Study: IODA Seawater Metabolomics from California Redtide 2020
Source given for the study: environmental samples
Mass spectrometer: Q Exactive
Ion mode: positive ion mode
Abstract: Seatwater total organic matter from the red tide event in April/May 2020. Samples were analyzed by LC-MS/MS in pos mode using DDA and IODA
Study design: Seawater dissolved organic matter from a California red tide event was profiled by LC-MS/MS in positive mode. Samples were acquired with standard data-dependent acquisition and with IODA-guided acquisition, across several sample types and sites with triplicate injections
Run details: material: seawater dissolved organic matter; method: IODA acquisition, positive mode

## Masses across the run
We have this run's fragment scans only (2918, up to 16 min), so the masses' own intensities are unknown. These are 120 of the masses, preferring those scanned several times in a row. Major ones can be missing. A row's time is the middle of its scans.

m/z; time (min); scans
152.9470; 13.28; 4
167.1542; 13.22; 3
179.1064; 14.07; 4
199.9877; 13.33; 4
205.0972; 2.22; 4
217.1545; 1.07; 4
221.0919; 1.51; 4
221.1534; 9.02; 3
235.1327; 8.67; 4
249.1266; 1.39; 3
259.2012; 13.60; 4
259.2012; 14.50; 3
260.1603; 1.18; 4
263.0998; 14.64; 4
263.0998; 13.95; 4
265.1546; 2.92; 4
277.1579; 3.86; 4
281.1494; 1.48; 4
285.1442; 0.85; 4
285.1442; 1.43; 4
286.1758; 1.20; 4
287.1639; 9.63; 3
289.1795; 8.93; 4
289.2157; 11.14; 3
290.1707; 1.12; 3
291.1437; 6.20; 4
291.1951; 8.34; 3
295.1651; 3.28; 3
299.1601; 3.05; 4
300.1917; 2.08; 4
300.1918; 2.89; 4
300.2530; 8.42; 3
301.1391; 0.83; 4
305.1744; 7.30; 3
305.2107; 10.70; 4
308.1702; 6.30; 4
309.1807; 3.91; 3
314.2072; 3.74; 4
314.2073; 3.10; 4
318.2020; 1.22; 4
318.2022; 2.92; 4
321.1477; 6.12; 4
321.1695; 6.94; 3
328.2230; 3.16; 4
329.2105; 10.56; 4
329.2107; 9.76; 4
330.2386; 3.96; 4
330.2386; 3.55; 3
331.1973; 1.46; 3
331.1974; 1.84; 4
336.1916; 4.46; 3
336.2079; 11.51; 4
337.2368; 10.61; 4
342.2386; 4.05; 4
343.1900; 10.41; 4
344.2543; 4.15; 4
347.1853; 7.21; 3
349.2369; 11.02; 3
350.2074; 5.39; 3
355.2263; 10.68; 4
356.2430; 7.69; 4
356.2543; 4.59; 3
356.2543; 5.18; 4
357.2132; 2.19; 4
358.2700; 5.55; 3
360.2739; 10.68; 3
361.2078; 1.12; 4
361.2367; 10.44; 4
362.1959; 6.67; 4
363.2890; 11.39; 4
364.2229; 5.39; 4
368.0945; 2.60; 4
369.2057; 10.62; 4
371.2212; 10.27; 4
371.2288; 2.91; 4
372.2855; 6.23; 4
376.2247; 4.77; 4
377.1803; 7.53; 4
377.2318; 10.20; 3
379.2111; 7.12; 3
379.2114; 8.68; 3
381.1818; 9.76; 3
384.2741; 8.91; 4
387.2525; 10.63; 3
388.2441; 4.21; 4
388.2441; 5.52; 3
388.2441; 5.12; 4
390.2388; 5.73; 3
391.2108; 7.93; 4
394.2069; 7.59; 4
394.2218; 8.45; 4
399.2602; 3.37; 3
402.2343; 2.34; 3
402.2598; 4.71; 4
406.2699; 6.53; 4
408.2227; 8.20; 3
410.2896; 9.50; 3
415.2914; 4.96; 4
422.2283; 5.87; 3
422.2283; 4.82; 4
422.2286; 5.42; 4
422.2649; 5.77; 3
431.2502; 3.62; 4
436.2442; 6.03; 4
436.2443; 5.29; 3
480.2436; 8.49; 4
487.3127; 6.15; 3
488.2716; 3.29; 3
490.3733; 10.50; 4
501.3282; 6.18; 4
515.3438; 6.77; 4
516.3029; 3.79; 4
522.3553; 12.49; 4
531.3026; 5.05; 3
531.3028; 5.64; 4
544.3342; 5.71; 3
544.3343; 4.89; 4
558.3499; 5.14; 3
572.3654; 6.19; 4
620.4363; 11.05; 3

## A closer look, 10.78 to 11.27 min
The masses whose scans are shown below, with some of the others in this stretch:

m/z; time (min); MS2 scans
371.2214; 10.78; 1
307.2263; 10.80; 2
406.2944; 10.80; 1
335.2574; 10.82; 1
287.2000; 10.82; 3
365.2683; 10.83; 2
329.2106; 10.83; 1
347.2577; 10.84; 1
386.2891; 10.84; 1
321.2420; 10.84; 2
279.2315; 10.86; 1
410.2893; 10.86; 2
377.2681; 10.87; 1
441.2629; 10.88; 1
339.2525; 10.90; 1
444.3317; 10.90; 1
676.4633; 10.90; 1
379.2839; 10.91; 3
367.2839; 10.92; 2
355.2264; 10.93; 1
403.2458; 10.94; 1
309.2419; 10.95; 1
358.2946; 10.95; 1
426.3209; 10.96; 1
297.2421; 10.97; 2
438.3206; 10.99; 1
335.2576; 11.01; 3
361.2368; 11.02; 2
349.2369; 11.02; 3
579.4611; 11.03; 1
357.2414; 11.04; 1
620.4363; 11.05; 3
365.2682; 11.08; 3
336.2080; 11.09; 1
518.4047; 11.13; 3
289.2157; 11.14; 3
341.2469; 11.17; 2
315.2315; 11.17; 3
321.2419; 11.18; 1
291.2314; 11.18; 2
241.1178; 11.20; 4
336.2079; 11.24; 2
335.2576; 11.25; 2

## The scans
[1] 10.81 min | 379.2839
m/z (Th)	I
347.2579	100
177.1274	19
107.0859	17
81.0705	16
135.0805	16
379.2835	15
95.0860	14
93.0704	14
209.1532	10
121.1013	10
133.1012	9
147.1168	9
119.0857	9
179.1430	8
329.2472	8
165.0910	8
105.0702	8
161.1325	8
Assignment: The ion is C23H39O4+. Estimated probability 0.99.
Annotated peaks:
- 81.0705 C6H9+
- 93.0704 C7H9+
- 95.0860 C7H11+
- 105.0702 C8H9+
- 107.0859 C8H11+
- 119.0857 C9H11+
- 121.1013 C9H13+
- 133.1012 C10H13+
- 135.0805 C9H11O+
- 147.1168 C11H15+
- 161.1325 C12H17+
- 165.0910 C10H13O2+
- 177.1274 C12H17O+
- 179.1430 C12H19O+
- 209.1532 C13H21O2+
- 329.2472 C22H33O2+
- 347.2579 C22H35O3+ (loss of CH4O)
- 379.2835 precursor

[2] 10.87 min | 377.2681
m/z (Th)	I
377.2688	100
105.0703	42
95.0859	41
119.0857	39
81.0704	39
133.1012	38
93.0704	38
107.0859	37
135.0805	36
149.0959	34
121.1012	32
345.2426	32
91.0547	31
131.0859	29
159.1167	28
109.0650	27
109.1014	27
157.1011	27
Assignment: The ion is C23H37O4+. Estimated probability 0.99.
Annotated peaks:
- 81.0704 C6H9+
- 91.0547 C7H7+
- 93.0704 C7H9+
- 95.0859 C7H11+
- 105.0703 C8H9+
- 107.0859 C8H11+
- 109.0650 C7H9O+
- 109.1014 C8H13+
- 119.0857 C9H11+
- 121.1012 C9H13+
- 131.0859 C10H11+
- 133.1012 C10H13+
- 135.0805 C9H11O+
- 149.0959 C10H13O+
- 157.1011 C12H13+
- 159.1167 C12H15+
- 345.2426 C22H33O3+ (loss of CH4O)
- 377.2688 precursor

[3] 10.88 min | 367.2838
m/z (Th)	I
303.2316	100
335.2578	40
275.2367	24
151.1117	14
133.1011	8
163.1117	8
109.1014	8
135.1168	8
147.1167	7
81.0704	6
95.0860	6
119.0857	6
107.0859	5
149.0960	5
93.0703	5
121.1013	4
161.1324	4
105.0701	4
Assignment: The ion is C22H39O4+. Estimated probability 0.98.
Annotated peaks:
- 81.0704 C6H9+
- 93.0703 C7H9+
- 95.0860 C7H11+
- 107.0859 C8H11+
- 109.1014 C8H13+
- 119.0857 C9H11+
- 121.1013 C9H13+
- 133.1011 C10H13+
- 135.1168 C10H15+
- 147.1167 C11H15+
- 149.0960 C10H13O+
- 151.1117 C10H15O+
- 161.1324 C12H17+
- 163.1117 C11H15O+
- 275.2367 C19H31O+ (loss of C3H8O3)
- 303.2316 C20H31O2+
- 335.2578 C21H35O3+ (loss of CH4O)

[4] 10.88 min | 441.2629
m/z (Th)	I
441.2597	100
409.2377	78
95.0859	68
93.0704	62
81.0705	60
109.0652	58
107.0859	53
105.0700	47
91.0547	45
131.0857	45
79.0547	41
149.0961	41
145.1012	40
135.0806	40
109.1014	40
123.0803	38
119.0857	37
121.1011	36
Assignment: Tentative formulas, best first: C27H37O5+, score 0.88. Under C27H37O5+: assigned ions: 409.2377 C26H33O4+, 149.0961 C10H13O+, 145.1012 C11H13+, 135.0806 C9H11O+, 131.0857 C10H11+, 123.0803 C8H11O+, 121.1011 C9H13+, 119.0857 C9H11+, 109.1014 C8H13+, 109.0652 C7H9O+, 107.0859 C8H11+, 105.0700 C8H9+, 95.0859 C7H11+, 93.0704 C7H9+, 91.0547 C7H7+, 81.0705 C6H9+, 79.0547 C6H7+. Losses from the precursor: CH4O to 409.2377.

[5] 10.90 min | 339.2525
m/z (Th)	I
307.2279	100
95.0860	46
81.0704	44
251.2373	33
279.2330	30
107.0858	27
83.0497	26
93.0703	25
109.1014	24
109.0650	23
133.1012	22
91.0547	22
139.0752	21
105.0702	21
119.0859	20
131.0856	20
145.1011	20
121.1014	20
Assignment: Likely formula C20H34O4 ([M+H]+, ion C20H35O4+). Estimated probability 0.72.
Annotated peaks:
- 81.0704 C6H9+
- 83.0497 C5H7O+
- 91.0547 C7H7+
- 93.0703 C7H9+
- 95.0860 C7H11+
- 105.0702 C8H9+
- 107.0858 C8H11+
- 109.0650 C7H9O+
- 109.1014 C8H13+
- 119.0859 C9H11+
- 121.1014 C9H13+
- 131.0856 C10H11+
- 133.1012 C10H13+
- 139.0752 C8H11O2+
- 145.1011 C11H13+
- 251.2373 C17H31O+ (loss of C3H4O3)
- 279.2330 C18H31O2+ (loss of C2H4O2)
- 307.2279 C19H31O3+ (loss of CH4O)

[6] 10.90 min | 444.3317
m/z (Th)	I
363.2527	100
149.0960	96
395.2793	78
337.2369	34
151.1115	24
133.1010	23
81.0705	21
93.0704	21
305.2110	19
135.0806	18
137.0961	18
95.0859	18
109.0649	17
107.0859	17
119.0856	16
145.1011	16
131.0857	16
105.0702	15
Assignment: Likely formula C24H42O6 ([M+NH4]+, ion C24H46NO6+). Estimated probability 0.83.
Annotated peaks:
- 81.0705 C6H9+
- 93.0704 C7H9+
- 95.0859 C7H11+
- 105.0702 C8H9+
- 107.0859 C8H11+
- 109.0649 C7H9O+
- 119.0856 C9H11+
- 131.0857 C10H11+
- 133.1010 C10H13+
- 135.0806 C9H11O+
- 137.0961 C9H13O+
- 145.1011 C11H13+
- 149.0960 C10H13O+
- 151.1115 C10H15O+
- 363.2527 C22H35O4+
- 395.2793 C23H39O5+

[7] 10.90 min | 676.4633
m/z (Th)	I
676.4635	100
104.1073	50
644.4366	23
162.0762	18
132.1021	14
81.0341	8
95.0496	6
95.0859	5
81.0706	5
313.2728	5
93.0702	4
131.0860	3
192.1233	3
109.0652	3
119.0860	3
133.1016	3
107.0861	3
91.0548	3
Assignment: Tentative formulas, best first: C35H66NO11+, score 0.35. By mass alone: 162.0762 C6H12NO4+, 133.1016 C10H13+, 132.1021 C6H14NO2+, 131.0860 C10H11+, 119.0860 C9H11+, 109.0652 C7H9O+, 107.0861 C8H11+, 104.1073 C5H14NO+, 95.0859 C7H11+, 95.0496 C6H7O+, 93.0702 C7H9+, 91.0548 C7H7+.

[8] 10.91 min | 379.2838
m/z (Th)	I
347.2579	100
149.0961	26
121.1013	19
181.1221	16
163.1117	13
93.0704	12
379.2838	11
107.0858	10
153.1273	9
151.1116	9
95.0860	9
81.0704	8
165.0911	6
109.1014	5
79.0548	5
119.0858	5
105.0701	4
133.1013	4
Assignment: The ion is C23H39O4+. Estimated probability 0.99.
Annotated peaks:
- 79.0548 C6H7+
- 81.0704 C6H9+
- 93.0704 C7H9+
- 95.0860 C7H11+
- 105.0701 C8H9+
- 107.0858 C8H11+
- 109.1014 C8H13+
- 119.0858 C9H11+
- 121.1013 C9H13+
- 133.1013 C10H13+
- 149.0961 C10H13O+
- 151.1116 C10H15O+
- 153.1273 C10H17O+
- 163.1117 C11H15O+
- 165.0911 C10H13O2+
- 181.1221 C11H17O2+
- 347.2579 C22H35O3+ (loss of CH4O)
- 379.2838 precursor

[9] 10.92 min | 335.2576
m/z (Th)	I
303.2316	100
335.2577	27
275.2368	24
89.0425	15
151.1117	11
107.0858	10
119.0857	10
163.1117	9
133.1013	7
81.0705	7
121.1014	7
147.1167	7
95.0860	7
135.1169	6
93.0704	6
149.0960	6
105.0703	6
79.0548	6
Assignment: The ion is C21H35O3+. Estimated probability 1.00.
Annotated peaks:
- 79.0548 C6H7+
- 81.0705 C6H9+
- 93.0704 C7H9+
- 95.0860 C7H11+
- 105.0703 C8H9+
- 107.0858 C8H11+
- 119.0857 C9H11+
- 121.1014 C9H13+
- 133.1013 C10H13+
- 135.1169 C10H15+
- 147.1167 C11H15+
- 149.0960 C10H13O+
- 151.1117 C10H15O+
- 163.1117 C11H15O+
- 275.2368 C19H31O+ (loss of C2H4O2)
- 303.2316 C20H31O2+ (loss of CH4O)
- 335.2577 precursor

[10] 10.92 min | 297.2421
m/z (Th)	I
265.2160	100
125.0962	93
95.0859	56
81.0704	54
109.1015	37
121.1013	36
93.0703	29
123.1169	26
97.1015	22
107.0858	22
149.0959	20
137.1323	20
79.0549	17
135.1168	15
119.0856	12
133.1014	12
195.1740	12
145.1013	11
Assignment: The ion is C18H33O3+. Estimated probability 1.00.
Annotated peaks:
- 79.0549 C6H7+
- 81.0704 C6H9+
- 93.0703 C7H9+
- 95.0859 C7H11+
- 97.1015 C7H13+
- 107.0858 C8H11+
- 109.1015 C8H13+
- 119.0856 C9H11+
- 121.1013 C9H13+
- 123.1169 C9H15+
- 125.0962 C8H13O+
- 133.1014 C10H13+
- 135.1168 C10H15+
- 137.1323 C10H17+
- 145.1013 C11H13+
- 149.0959 C10H13O+
- 195.1740 C13H23O+
- 265.2160 C17H29O2+ (loss of CH4O)

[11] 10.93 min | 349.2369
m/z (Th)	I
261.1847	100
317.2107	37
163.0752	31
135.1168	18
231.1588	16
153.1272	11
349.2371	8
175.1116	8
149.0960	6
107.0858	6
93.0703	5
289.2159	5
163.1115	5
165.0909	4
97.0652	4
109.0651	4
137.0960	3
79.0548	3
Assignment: Likely formula C21H32O4 ([M+H]+, ion C21H33O4+). Estimated probability 0.90.
Annotated peaks:
- 93.0703 C7H9+
- 107.0858 C8H11+
- 135.1168 C10H15+
- 149.0960 C10H13O+
- 153.1272 C10H17O+
- 163.0752 C10H11O2+
- 163.1115 C11H15O+
- 165.0909 C10H13O2+
- 175.1116 C12H15O+
- 231.1588 C12H23O4+
- 261.1847 C17H25O2+ (loss of C4H8O2)
- 289.2159 C19H29O2+ (loss of C2H4O2)
- 317.2107 C20H29O3+ (loss of CH4O)
- 349.2371 precursor

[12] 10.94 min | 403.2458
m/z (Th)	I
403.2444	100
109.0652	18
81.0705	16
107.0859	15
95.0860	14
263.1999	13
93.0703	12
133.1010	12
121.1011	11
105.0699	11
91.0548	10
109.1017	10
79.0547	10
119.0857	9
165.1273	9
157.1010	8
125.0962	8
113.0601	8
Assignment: Tentative composition C22H36NaO5+. Another ion of the same compound would help confirm this. Estimated probability 0.56.
Annotated peaks:
- 79.0547 C6H7+
- 81.0705 C6H9+
- 91.0548 C7H7+
- 93.0703 C7H9+
- 95.0860 C7H11+
- 105.0699 C8H9+
- 107.0859 C8H11+
- 109.0652 C7H9O+
- 109.1017 C8H13+
- 113.0601 C6H9O2+
- 119.0857 C9H11+
- 121.1011 C9H13+
- 125.0962 C8H13O+
- 133.1010 C10H13+
- 157.1010 C12H13+
- 165.1273 C11H17O+
- 263.1999 C17H27O2+
- 403.2444 precursor

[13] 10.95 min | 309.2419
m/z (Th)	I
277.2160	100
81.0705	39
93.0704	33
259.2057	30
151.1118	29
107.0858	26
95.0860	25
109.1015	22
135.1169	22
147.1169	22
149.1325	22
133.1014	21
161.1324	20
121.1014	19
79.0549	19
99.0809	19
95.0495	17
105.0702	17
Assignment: The ion is C19H33O3+. May be an in-source fragment. Estimated probability 1.00.
Annotated peaks:
- 79.0549 C6H7+
- 81.0705 C6H9+
- 93.0704 C7H9+
- 95.0495 C6H7O+
- 95.0860 C7H11+
- 99.0809 C6H11O+
- 105.0702 C8H9+
- 107.0858 C8H11+
- 109.1015 C8H13+
- 121.1014 C9H13+
- 133.1014 C10H13+
- 135.1169 C10H15+
- 147.1169 C11H15+
- 149.1325 C11H17+
- 151.1118 C10H15O+
- 161.1324 C12H17+
- 259.2057 C18H27O+
- 277.2160 C18H29O2+ (loss of CH4O)

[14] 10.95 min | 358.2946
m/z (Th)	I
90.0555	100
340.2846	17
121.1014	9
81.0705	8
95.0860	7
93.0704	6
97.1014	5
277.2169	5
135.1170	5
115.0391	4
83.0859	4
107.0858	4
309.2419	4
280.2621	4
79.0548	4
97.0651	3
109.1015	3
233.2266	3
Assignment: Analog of 2-(3-hydroxyheptadecanamido)acetic acid (CCCCCCCCCCCCCCC(O)CC(=O)NCC(=O)O); mass difference +14.0157, +CH2. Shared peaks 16, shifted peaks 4. So [M+H]+ of C20H39NO4. The scaffold is a hypothesis.
Annotated peaks:
- 79.0548 C6H7+
- 81.0705 C6H9+
- 83.0859 C6H11+
- 90.0555 C3H8NO2+
- 93.0704 C7H9+
- 95.0860 C7H11+
- 97.0651 C6H9O+
- 97.1014 C7H13+
- 107.0858 C8H11+
- 109.1015 C8H13+
- 121.1014 C9H13+
- 135.1170 C10H15+
- 233.2266 C17H29+
- 340.2846 C20H38NO3+ (loss of H2O)

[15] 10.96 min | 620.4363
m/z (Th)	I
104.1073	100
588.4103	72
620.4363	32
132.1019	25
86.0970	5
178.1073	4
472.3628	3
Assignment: Tentative formulas, best first: C32H62NO10+, score 0.82. Losses from the precursor: CH4O to 588.4103. By mass alone: 132.1019 C6H14NO2+, 104.1073 C5H14NO+.

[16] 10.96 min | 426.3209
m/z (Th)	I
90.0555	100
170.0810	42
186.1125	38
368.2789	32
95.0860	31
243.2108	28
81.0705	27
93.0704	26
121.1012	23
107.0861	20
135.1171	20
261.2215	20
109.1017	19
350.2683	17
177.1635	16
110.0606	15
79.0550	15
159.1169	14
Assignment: The ion is C24H44NO5+. Estimated probability 0.96.
Annotated peaks:
- 79.0550 C6H7+
- 81.0705 C6H9+
- 90.0555 C3H8NO2+
- 93.0704 C7H9+
- 95.0860 C7H11+
- 107.0861 C8H11+
- 109.1017 C8H13+
- 110.0606 C6H8NO+
- 121.1012 C9H13+
- 135.1171 C10H15+
- 159.1169 C12H15+
- 170.0810 C8H12NO3+
- 177.1635 C13H21+
- 186.1125 C9H16NO3+
- 261.2215 C18H29O+
- 350.2683 C21H36NO3+ (loss of C3H8O2)
- 368.2789 C21H38NO4+ (loss of C3H6O)

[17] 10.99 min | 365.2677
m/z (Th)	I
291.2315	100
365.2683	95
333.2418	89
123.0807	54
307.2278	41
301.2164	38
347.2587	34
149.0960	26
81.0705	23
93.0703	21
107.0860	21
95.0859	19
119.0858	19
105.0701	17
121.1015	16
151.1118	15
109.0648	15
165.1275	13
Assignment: The ion is C22H37O4+. Estimated probability 0.99.
Annotated peaks:
- 81.0705 C6H9+
- 93.0703 C7H9+
- 95.0859 C7H11+
- 105.0701 C8H9+
- 107.0860 C8H11+
- 109.0648 C7H9O+
- 119.0858 C9H11+
- 121.1015 C9H13+
- 123.0807 C8H11O+
- 149.0960 C10H13O+
- 151.1118 C10H15O+
- 165.1275 C11H17O+
- 291.2315 C19H31O2+ (loss of C3H6O2)
- 301.2164 C20H29O2+
- 307.2278 C19H31O3+ (loss of C3H6O)
- 333.2418 C21H33O3+ (loss of CH4O)
- 347.2587 C22H35O3+ (loss of H2O)
- 365.2683 precursor

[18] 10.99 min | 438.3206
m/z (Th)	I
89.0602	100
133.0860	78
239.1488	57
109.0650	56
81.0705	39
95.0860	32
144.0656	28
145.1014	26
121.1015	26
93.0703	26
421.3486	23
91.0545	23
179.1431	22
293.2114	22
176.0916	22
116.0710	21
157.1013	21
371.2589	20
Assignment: Tentative composition C25H44NO5+. Estimated probability 0.60.
Annotated peaks:
- 81.0705 C6H9+
- 91.0545 C7H7+
- 93.0703 C7H9+
- 95.0860 C7H11+
- 109.0650 C7H9O+
- 116.0710 C5H10NO2+
- 121.1015 C9H13+
- 144.0656 C6H10NO3+
- 145.1014 C11H13+
- 157.1013 C12H13+
- 176.0916 C7H14NO4+
- 179.1431 C12H19O+
- 293.2114 C18H29O3+
- 371.2589 C24H35O3+

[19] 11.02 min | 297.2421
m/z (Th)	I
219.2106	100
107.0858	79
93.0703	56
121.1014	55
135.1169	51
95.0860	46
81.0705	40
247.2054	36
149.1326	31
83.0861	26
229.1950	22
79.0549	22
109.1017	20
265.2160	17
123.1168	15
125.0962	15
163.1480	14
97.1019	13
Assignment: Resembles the [M+H]+ spectrum of FA 16:1 methyl ester (m/z 269.2475); the precursor differs by +CO. (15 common, 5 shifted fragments) That gives C18H32O3 ([M+H]+). Treat the relationship as a lead only.
Annotated peaks:
- 81.0705 C6H9+
- 83.0861 C6H11+
- 93.0703 C7H9+
- 95.0860 C7H11+
- 97.1019 C7H13+
- 107.0858 C8H11+
- 109.1017 C8H13+
- 121.1014 C9H13+
- 123.1168 C9H15+
- 125.0962 C8H13O+
- 135.1169 C10H15+
- 149.1326 C11H17+
- 163.1480 C12H19+
- 219.2106 C16H27+ (loss of C2H6O3)
- 247.2054 C17H27O+
- 265.2160 C17H29O2+ (loss of CH4O)

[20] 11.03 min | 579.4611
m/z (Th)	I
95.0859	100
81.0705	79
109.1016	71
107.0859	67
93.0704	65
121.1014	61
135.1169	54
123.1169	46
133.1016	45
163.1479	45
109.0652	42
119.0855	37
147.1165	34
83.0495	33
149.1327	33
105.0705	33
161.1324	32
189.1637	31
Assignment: Likely formula C35H62O6 ([M+H]+, ion C35H63O6+). Estimated probability 0.80.
Annotated peaks:
- 81.0705 C6H9+
- 83.0495 C5H7O+
- 93.0704 C7H9+
- 95.0859 C7H11+
- 105.0705 C8H9+
- 107.0859 C8H11+
- 109.0652 C7H9O+
- 109.1016 C8H13+
- 119.0855 C9H11+
- 121.1014 C9H13+
- 123.1169 C9H15+
- 133.1016 C10H13+
- 135.1169 C10H15+
- 147.1165 C11H15+
- 149.1327 C11H17+
- 161.1324 C12H17+
- 163.1479 C12H19+
- 189.1637 C14H21+

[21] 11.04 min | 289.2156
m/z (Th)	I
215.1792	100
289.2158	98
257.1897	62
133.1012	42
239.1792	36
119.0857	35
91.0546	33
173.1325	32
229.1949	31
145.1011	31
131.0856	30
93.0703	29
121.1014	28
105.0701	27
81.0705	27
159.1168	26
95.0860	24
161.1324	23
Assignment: The ion is C19H29O2+. Estimated probability 1.00.
Annotated peaks:
- 81.0705 C6H9+
- 91.0546 C7H7+
- 93.0703 C7H9+
- 95.0860 C7H11+
- 105.0701 C8H9+
- 119.0857 C9H11+
- 121.1014 C9H13+
- 131.0856 C10H11+
- 133.1012 C10H13+
- 145.1011 C11H13+
- 159.1168 C12H15+
- 161.1324 C12H17+
- 173.1325 C13H17+
- 215.1792 C16H23+ (loss of C3H6O2)
- 229.1949 C17H25+ (loss of C2H4O2)
- 239.1792 C18H23+
- 257.1897 C18H25O+ (loss of CH4O)
- 289.2158 precursor

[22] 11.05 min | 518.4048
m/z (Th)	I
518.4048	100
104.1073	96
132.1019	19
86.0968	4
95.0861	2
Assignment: Tentatively LDGCC 18:0, CCCCCCCCCCCCCCCCCC(=O)OCC(O)COC(OCC[N+](C)(C)C)C(=O)[O-] or a related isomer (C28H55NO7, [M+H]+). Estimated probability 0.61.
Annotated peaks:
- 104.1073 C5H14NO+
- 132.1019 C6H14NO2+
- 518.4048 precursor

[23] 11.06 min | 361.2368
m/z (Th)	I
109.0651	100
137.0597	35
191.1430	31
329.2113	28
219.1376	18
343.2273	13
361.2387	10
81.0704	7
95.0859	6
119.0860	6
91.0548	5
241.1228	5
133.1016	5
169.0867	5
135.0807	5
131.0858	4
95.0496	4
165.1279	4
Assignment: The ion is C22H33O4+. Estimated probability 1.00.
Annotated peaks:
- 81.0704 C6H9+
- 91.0548 C7H7+
- 95.0496 C6H7O+
- 95.0859 C7H11+
- 109.0651 C7H9O+
- 119.0860 C9H11+
- 131.0858 C10H11+
- 133.1016 C10H13+
- 135.0807 C9H11O+
- 137.0597 C8H9O2+
- 165.1279 C11H17O+
- 169.0867 C9H13O3+
- 191.1430 C13H19O+
- 219.1376 C14H19O2+
- 329.2113 C21H29O3+ (loss of CH4O)
- 343.2273 C22H31O3+ (loss of H2O)
- 361.2387 precursor

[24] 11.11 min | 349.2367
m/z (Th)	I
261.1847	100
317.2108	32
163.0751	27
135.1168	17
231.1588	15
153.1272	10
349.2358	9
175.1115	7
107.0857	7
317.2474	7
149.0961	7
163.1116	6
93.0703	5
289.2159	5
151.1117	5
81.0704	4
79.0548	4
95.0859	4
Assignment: Likely formula C21H32O4 ([M+H]+, ion C21H33O4+). Estimated probability 0.89.
Annotated peaks:
- 79.0548 C6H7+
- 81.0704 C6H9+
- 93.0703 C7H9+
- 107.0857 C8H11+
- 135.1168 C10H15+
- 149.0961 C10H13O+
- 151.1117 C10H15O+
- 153.1272 C10H17O+
- 163.0751 C10H11O2+
- 163.1116 C11H15O+
- 175.1115 C12H15O+
- 231.1588 C12H23O4+
- 261.1847 C17H25O2+ (loss of C4H8O2)
- 289.2159 C19H29O2+ (loss of C2H4O2)
- 317.2108 C20H29O3+ (loss of CH4O)
- 349.2358 precursor

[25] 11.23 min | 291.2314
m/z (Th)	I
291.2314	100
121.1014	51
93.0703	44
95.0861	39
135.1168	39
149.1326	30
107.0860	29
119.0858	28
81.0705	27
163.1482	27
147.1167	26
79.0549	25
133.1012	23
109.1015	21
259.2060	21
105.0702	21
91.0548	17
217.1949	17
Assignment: The ion is C19H31O2+. Estimated probability 1.00.
Annotated peaks:
- 79.0549 C6H7+
- 81.0705 C6H9+
- 91.0548 C7H7+
- 93.0703 C7H9+
- 95.0861 C7H11+
- 105.0702 C8H9+
- 107.0860 C8H11+
- 109.1015 C8H13+
- 119.0858 C9H11+
- 121.1014 C9H13+
- 133.1012 C10H13+
- 135.1168 C10H15+
- 147.1167 C11H15+
- 149.1326 C11H17+
- 163.1482 C12H19+
- 217.1949 C16H25+ (loss of C3H6O2)
- 259.2060 C18H27O+ (loss of CH4O)
- 291.2314 precursor

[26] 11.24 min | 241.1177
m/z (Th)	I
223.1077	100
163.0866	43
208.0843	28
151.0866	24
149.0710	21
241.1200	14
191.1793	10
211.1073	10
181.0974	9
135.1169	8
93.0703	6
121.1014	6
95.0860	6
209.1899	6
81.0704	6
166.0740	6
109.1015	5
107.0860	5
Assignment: Likely formula C11H16N2O4 ([M+H]+, ion C11H17N2O4+). Estimated probability 0.97.
Annotated peaks:
- 81.0704 C6H9+
- 93.0703 C7H9+
- 95.0860 C7H11+
- 107.0860 C8H11+
- 109.1015 C8H13+
- 121.1014 C9H13+
- 135.1169 C10H15+
- 149.0710 C8H9N2O+ (loss of C3H8O3)
- 151.0866 C8H11N2O+ (loss of C3H6O3)
- 163.0866 C9H11N2O+ (loss of C2H6O3)
- 181.0974 C9H13N2O2+ (loss of C2H4O2)
- 208.0843 C10H12N2O3+•
- 211.1073 C10H15N2O3+ (loss of CH2O)
- 223.1077 C11H15N2O3+ (loss of H2O)
- 241.1200 precursor

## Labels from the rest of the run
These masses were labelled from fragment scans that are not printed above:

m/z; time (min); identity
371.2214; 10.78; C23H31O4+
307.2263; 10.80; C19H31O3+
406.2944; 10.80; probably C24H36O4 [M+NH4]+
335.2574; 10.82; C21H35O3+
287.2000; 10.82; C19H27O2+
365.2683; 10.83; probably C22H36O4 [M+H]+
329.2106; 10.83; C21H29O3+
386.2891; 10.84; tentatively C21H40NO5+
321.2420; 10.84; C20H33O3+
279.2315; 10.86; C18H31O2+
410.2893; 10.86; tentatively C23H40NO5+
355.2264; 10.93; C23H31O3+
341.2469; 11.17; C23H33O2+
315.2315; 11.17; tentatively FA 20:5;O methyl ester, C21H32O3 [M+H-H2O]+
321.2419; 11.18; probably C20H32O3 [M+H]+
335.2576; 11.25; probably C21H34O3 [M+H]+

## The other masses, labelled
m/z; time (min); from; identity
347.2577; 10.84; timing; probably [M+H-H2O]+ of the molecule that gives 365.2683 (C22H36O4)
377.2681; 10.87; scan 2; C23H37O4+
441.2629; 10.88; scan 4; unlabelled
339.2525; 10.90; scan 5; probably C20H34O4 [M+H]+
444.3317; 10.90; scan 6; probably C24H42O6 [M+NH4]+
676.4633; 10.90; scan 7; unlabelled
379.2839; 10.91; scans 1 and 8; C23H39O4+
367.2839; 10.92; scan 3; C22H39O4+
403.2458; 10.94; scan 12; tentatively C22H36NaO5+
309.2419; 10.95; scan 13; C19H33O3+
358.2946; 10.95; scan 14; probably C20H39NO4 [M+H]+
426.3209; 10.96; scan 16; C24H44NO5+
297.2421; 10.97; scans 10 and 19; probably C18H32O3 [M+H]+
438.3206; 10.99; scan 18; tentatively C25H44NO5+
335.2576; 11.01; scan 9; C21H35O3+
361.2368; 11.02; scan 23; C22H33O4+
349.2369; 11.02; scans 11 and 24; probably C21H32O4 [M+H]+
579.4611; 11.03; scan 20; probably C35H62O6 [M+H]+
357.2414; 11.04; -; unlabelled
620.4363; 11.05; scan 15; unlabelled
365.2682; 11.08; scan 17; C22H37O4+
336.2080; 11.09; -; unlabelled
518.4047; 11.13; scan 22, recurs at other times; tentatively LDGCC 18:0 or an isomer, C28H55NO7 [M+H]+ (perhaps background, or a peak's tail)
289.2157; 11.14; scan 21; C19H29O2+
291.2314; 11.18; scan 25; C19H31O2+
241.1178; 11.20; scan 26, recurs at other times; probably C11H16N2O4 [M+H]+ (perhaps background, or a peak's tail)
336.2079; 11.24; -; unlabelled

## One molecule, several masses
- At 10.83 min, 2 masses probably come from one molecule, C22H36O4: 365.2683 [M+H]+ and 347.2577 [M+H-H2O]+.